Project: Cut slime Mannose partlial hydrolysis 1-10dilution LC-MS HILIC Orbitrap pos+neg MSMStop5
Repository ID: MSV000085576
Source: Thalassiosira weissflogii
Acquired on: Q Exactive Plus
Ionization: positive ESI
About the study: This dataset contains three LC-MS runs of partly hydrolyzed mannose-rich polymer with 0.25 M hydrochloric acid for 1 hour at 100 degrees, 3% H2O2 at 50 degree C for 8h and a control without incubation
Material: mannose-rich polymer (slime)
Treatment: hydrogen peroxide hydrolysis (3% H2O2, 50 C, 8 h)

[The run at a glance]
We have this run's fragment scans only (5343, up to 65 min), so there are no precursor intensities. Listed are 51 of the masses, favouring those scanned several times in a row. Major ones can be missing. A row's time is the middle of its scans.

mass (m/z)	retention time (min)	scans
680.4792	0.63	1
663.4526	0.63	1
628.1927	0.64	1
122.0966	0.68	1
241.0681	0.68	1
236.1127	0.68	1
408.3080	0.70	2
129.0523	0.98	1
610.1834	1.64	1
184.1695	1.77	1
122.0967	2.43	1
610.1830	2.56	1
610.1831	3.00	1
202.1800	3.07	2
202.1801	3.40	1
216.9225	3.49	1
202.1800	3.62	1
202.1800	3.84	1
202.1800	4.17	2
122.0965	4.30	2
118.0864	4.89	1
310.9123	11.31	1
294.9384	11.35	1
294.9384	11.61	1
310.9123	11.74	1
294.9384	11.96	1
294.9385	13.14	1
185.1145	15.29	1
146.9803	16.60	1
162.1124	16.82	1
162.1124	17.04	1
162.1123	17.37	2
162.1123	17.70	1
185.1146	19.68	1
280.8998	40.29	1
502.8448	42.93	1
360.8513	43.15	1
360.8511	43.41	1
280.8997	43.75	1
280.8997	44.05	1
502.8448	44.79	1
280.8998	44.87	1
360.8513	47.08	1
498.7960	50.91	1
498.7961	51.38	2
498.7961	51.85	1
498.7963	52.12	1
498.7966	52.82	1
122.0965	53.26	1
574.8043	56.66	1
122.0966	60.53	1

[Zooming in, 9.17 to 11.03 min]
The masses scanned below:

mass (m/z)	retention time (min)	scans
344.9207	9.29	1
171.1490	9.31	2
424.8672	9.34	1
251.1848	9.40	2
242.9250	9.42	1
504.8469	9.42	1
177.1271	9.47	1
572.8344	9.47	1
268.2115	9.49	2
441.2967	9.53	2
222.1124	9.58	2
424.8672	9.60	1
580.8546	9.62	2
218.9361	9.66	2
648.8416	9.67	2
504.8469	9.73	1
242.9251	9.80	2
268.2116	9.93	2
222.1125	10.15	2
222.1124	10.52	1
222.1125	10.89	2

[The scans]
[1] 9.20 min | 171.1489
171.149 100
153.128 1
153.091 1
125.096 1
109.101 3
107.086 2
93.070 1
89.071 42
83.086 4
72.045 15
Tentatively 3-Cyclohexyl-1,1-dimethylurea, CN(C)C(=O)NC1CCCCC1 (C9H18N2O, [M+H]+).
Peak formulas, by exact mass: 171.149: C9H19N2O+ (precursor) | 109.101: C8H13+ (CH6N2O lost) | 107.086: C8H11+ | 89.071: C3H9N2O+ (C6H10 lost) | 83.086: C6H11+ (C3H8N2O lost) | 72.045: C3H6NO+ (C6H13N lost)
Possible structures for C9H18N2O [M+H]+ (probability): 3-Cyclohexyl-1,1-dimethylurea, CN(C)C(=O)NC1CCCCC1: 65% | not listed: 35%

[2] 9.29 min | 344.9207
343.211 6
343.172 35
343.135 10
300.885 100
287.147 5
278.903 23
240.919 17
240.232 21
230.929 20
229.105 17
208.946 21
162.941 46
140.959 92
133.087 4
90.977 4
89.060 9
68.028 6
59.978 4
Reads as inorganic or metal-containing ion.

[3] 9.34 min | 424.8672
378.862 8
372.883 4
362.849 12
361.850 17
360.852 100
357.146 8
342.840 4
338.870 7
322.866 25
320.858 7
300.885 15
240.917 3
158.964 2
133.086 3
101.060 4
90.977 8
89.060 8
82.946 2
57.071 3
Reads as inorganic or metal-containing ion.

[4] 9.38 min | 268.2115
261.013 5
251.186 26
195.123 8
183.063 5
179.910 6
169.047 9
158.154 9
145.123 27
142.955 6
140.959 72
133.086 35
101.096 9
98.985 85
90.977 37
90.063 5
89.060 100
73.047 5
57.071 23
[M+NH4]+ of C12H26O5; probably Tetraethyleneglycol monobutyl ether, CCCCOCCOCCOCCOCCO or a near isomer.
Peak formulas, by exact mass: 251.186: C12H27O5+ (NH3 lost) | 195.123: C8H19O5+ (C4H11N lost) | 158.154: C9H20NO+ | 145.123: C8H17O2+ | 133.086: C6H13O3+ | 101.096: C6H13O+ | 89.060: C4H9O2+ | 57.071: C4H9+
Possible structures for C12H26O5 [M+NH4]+ (probability): Tetraethyleneglycol monobutyl ether, CCCCOCCOCCOCCOCCO: 42% | not listed: 58%

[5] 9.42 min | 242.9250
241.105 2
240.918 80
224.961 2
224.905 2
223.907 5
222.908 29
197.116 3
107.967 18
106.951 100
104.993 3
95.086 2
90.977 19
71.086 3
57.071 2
Reads as inorganic or metal-containing ion.

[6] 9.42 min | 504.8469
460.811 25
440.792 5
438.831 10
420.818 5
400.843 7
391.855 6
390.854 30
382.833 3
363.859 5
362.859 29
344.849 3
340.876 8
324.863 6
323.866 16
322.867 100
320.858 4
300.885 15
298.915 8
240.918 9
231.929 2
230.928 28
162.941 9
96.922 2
Reads as inorganic or metal-containing ion.

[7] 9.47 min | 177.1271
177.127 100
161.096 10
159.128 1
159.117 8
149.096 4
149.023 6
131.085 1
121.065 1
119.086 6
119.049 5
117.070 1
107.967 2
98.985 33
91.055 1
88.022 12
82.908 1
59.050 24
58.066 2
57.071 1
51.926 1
Ion C12H17O+, likely [M+H]+ of C12H16O; structure open.
Peak formulas, by exact mass: 177.127: C12H17O+ (precursor) | 161.096: C11H13O+ (CH4 lost) | 159.117: C12H15+ (H2O lost) | 149.096: C10H13O+ (C2H4 lost) | 119.086: C9H11+ (C3H6O lost) | 119.049: C8H7O+ (C4H10 lost) | 59.050: C3H7O+

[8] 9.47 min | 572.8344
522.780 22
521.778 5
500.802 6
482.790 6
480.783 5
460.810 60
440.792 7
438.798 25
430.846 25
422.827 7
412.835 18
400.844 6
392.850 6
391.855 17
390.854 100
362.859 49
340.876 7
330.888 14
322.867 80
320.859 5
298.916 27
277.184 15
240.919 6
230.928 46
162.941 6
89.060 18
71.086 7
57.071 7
Reads as inorganic or metal-containing ion.

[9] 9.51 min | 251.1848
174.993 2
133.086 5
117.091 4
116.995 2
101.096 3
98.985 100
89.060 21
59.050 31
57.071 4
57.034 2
The ion is C12H27O5+. Some main peaks are unassigned, so the spectrum may be mixed.

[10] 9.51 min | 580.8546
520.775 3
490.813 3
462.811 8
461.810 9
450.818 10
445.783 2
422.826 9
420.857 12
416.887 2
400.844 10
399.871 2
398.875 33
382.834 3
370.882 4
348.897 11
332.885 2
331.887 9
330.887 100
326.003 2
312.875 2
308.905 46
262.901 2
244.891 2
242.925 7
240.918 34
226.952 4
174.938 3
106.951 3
Reads as inorganic or metal-containing ion.

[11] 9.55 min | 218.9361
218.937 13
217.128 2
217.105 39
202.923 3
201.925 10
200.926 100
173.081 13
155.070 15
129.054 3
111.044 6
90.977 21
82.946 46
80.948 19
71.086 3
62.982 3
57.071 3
Reads as inorganic or metal-containing ion.

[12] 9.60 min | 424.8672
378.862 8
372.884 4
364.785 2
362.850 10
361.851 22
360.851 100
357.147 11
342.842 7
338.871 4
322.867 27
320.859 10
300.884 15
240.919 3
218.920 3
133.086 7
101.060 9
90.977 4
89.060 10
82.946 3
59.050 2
Reads as inorganic or metal-containing ion.

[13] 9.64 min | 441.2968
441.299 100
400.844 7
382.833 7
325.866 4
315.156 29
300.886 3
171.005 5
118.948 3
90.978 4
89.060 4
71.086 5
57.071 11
Tentatively Bis(3,5,5-trimethylhexyl) phthalate, CC(CCOC(=O)c1ccccc1C(=O)OCCC(C)CC(C)(C)C)CC(C)(C)C or a related isomer (C26H42O4, [M+Na]+).
Peak formulas, by exact mass: 441.299: C26H42NaO4+ (precursor) | 315.156: C17H24NaO4+ | 90.978: C3NaO2+ | 71.086: C5H11+ | 57.071: C4H9+

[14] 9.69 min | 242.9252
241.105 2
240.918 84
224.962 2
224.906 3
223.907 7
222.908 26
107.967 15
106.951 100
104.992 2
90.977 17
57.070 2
Reads as inorganic or metal-containing ion.

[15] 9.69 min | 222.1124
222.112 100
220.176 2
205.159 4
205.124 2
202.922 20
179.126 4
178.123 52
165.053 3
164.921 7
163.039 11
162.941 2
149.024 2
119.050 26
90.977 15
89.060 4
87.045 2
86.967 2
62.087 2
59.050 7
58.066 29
The ion is C12H16NO3+.
Peak formulas, by exact mass: 222.112: C12H16NO3+ (precursor) | 178.123: C11H16NO+ (CO2 lost) | 163.039: C9H7O3+ (C3H9N lost) | 149.024: C8H5O3+ (C4H11N lost) | 119.050: C8H7O+ | 87.045: C4H7O2+ | 59.050: C3H7O+ | 58.066: C3H8N+
Possible structures for C12H16NO3 [M]+ (probability): C[N+](C)(C)CC(=O)c1ccc(C(=O)O)cc1 (in silico): 9% | C[N+](C)(C)C(C(=O)O)C(=O)c1ccccc1 (in silico): 7% | not listed: 84%

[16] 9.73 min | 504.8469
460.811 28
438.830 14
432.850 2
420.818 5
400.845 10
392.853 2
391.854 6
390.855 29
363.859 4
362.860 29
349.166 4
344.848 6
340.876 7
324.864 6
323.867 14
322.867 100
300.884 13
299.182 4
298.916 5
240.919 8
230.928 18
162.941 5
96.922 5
Reads as inorganic or metal-containing ion.

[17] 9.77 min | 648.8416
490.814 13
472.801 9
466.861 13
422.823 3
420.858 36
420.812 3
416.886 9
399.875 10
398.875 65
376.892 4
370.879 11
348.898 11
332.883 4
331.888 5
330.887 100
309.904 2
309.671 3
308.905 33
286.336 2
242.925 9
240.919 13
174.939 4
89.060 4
Reads as inorganic or metal-containing ion.

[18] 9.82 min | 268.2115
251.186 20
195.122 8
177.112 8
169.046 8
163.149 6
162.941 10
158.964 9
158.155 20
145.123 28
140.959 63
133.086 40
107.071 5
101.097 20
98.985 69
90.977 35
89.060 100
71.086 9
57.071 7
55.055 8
The ion is C12H30NO5+.
Peak formulas, by exact mass: 251.186: C12H27O5+ (NH3 lost) | 195.122: C8H19O5+ (C4H11N lost) | 158.155: C9H20NO+ | 145.123: C8H17O2+ | 133.086: C6H13O3+ | 107.071: C4H11O3+ | 101.097: C6H13O+ | 89.060: C4H9O2+ | 71.086: C5H11+ | 57.071: C4H9+ | 55.055: C4H7+

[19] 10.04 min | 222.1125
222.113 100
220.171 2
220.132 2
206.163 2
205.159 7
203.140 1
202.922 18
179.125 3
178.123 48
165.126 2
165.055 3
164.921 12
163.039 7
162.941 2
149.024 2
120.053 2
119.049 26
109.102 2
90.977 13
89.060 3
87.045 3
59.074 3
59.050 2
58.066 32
The ion is C12H16NO3+.
Peak formulas, by exact mass: 222.113: C12H16NO3+ (precursor) | 178.123: C11H16NO+ (CO2 lost) | 165.055: C9H9O3+ (C3H7N lost) | 163.039: C9H7O3+ (C3H9N lost) | 149.024: C8H5O3+ (C4H11N lost) | 119.049: C8H7O+ | 87.045: C4H7O2+ | 59.050: C3H7O+ | 58.066: C3H8N+
Possible structures for C12H16NO3 [M]+ (probability): C[N+](C)(C)CC(=O)c1ccc(C(=O)O)cc1 (in silico): 9% | C[N+](C)(C)C(C(=O)O)C(=O)c1ccccc1 (in silico): 7% | not listed: 84%

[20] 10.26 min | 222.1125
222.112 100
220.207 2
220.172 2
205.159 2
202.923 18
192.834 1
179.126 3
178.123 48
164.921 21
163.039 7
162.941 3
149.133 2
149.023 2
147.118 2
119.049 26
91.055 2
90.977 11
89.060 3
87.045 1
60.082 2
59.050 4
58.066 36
The ion is C12H16NO3+.
Peak formulas, by exact mass: 222.112: C12H16NO3+ (precursor) | 178.123: C11H16NO+ (CO2 lost) | 163.039: C9H7O3+ (C3H9N lost) | 149.023: C8H5O3+ (C4H11N lost) | 119.049: C8H7O+ | 59.050: C3H7O+ | 58.066: C3H8N+
Possible structures for C12H16NO3 [M]+ (probability): C[N+](C)(C)CC(=O)c1ccc(C(=O)O)cc1 (in silico): 9% | C[N+](C)(C)C(C(=O)O)C(=O)c1ccccc1 (in silico): 7% | not listed: 84%

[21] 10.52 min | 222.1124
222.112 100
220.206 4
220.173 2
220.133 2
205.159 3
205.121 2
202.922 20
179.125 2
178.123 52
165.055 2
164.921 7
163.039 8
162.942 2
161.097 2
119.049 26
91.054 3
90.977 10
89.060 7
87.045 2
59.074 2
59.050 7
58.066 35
The ion is C12H16NO3+.
Peak formulas, by exact mass: 222.112: C12H16NO3+ (precursor) | 178.123: C11H16NO+ (CO2 lost) | 163.039: C9H7O3+ (C3H9N lost) | 119.049: C8H7O+ | 91.054: C7H7+ | 59.050: C3H7O+ | 58.066: C3H8N+
Possible structures for C12H16NO3 [M]+ (probability): C[N+](C)(C)CC(=O)c1ccc(C(=O)O)cc1 (in silico): 9% | C[N+](C)(C)C(C(=O)O)C(=O)c1ccccc1 (in silico): 7% | not listed: 84%

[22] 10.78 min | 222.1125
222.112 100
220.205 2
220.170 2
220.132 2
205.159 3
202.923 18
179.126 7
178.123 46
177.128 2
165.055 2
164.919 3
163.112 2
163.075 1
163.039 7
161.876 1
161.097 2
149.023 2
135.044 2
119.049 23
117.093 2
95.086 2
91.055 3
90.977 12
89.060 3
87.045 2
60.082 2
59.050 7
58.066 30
The ion is C12H16NO3+.
Peak formulas, by exact mass: 222.112: C12H16NO3+ (precursor) | 178.123: C11H16NO+ (CO2 lost) | 163.039: C9H7O3+ (C3H9N lost) | 149.023: C8H5O3+ (C4H11N lost) | 119.049: C8H7O+ | 91.055: C7H7+ | 87.045: C4H7O2+ | 59.050: C3H7O+ | 58.066: C3H8N+
Possible structures for C12H16NO3 [M]+ (probability): C[N+](C)(C)CC(=O)c1ccc(C(=O)O)cc1 (in silico): 9% | C[N+](C)(C)C(C(=O)O)C(=O)c1ccccc1 (in silico): 7% | not listed: 84%

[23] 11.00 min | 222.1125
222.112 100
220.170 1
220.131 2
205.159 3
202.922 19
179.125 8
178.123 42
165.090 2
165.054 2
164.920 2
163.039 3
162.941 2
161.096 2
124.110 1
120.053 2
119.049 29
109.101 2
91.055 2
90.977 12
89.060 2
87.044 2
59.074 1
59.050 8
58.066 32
The ion is C12H16NO3+.
Peak formulas, by exact mass: 222.112: C12H16NO3+ (precursor) | 178.123: C11H16NO+ (CO2 lost) | 165.090: C10H13O2+ (C2H3NO lost) | 163.039: C9H7O3+ (C3H9N lost) | 161.096: C11H13O+ (CH3NO2 lost) | 119.049: C8H7O+ | 109.101: C8H13+ | 91.055: C7H7+ | 87.044: C4H7O2+ | 59.050: C3H7O+ | 58.066: C3H8N+
Possible structures for C12H16NO3 [M]+ (probability): C[N+](C)(C)CC(=O)c1ccc(C(=O)O)cc1 (in silico): 9% | C[N+](C)(C)C(C(=O)O)C(=O)c1ccccc1 (in silico): 7% | not listed: 84%

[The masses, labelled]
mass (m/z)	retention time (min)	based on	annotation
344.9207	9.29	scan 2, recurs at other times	probably an inorganic or metal-containing ion (perhaps background, or a peak's tail)
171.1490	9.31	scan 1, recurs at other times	tentatively 3-Cyclohexyl-1,1-dimethylurea, C9H18N2O [M+H]+ (perhaps background, or a peak's tail)
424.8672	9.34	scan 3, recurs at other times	probably an inorganic or metal-containing ion (perhaps background, or a peak's tail)
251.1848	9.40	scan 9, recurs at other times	probably C12H27O5+ (the spectrum may be mixed) (perhaps background, or a peak's tail)
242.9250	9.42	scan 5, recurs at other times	probably an inorganic or metal-containing ion (perhaps background, or a peak's tail)
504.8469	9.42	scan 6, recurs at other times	probably an inorganic or metal-containing ion (perhaps background, or a peak's tail)
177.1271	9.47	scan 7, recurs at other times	probably C12H16O [M+H]+ (perhaps background, or a peak's tail)
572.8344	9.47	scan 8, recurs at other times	probably an inorganic or metal-containing ion (perhaps background, or a peak's tail)
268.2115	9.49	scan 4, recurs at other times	likely Tetraethyleneglycol monobutyl ether or an isomer, C12H26O5 [M+NH4]+, usually a lab contaminant (perhaps background, or a peak's tail)
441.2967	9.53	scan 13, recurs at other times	tentatively Bis(3,5,5-trimethylhexyl) phthalate or an isomer, C26H42O4 [M+Na]+, usually a lab contaminant (perhaps background, or a peak's tail)
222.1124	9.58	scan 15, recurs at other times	C12H16NO3+ (perhaps background, or a peak's tail)
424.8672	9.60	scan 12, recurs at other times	probably an inorganic or metal-containing ion (perhaps background, or a peak's tail)
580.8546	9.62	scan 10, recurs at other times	probably an inorganic or metal-containing ion (perhaps background, or a peak's tail)
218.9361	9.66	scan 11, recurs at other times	probably an inorganic or metal-containing ion (perhaps background, or a peak's tail)
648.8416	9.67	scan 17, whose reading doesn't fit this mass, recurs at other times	unknown (perhaps background, or a peak's tail)
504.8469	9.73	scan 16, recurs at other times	probably an inorganic or metal-containing ion (perhaps background, or a peak's tail)
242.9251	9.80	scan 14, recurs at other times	probably an inorganic or metal-containing ion (perhaps background, or a peak's tail)
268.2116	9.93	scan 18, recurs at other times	C12H30NO5+ (perhaps background, or a peak's tail)
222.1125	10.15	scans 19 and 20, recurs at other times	C12H16NO3+ (perhaps background, or a peak's tail)
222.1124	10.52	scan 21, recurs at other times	C12H16NO3+ (perhaps background, or a peak's tail)
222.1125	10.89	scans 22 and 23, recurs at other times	C12H16NO3+ (perhaps background, or a peak's tail)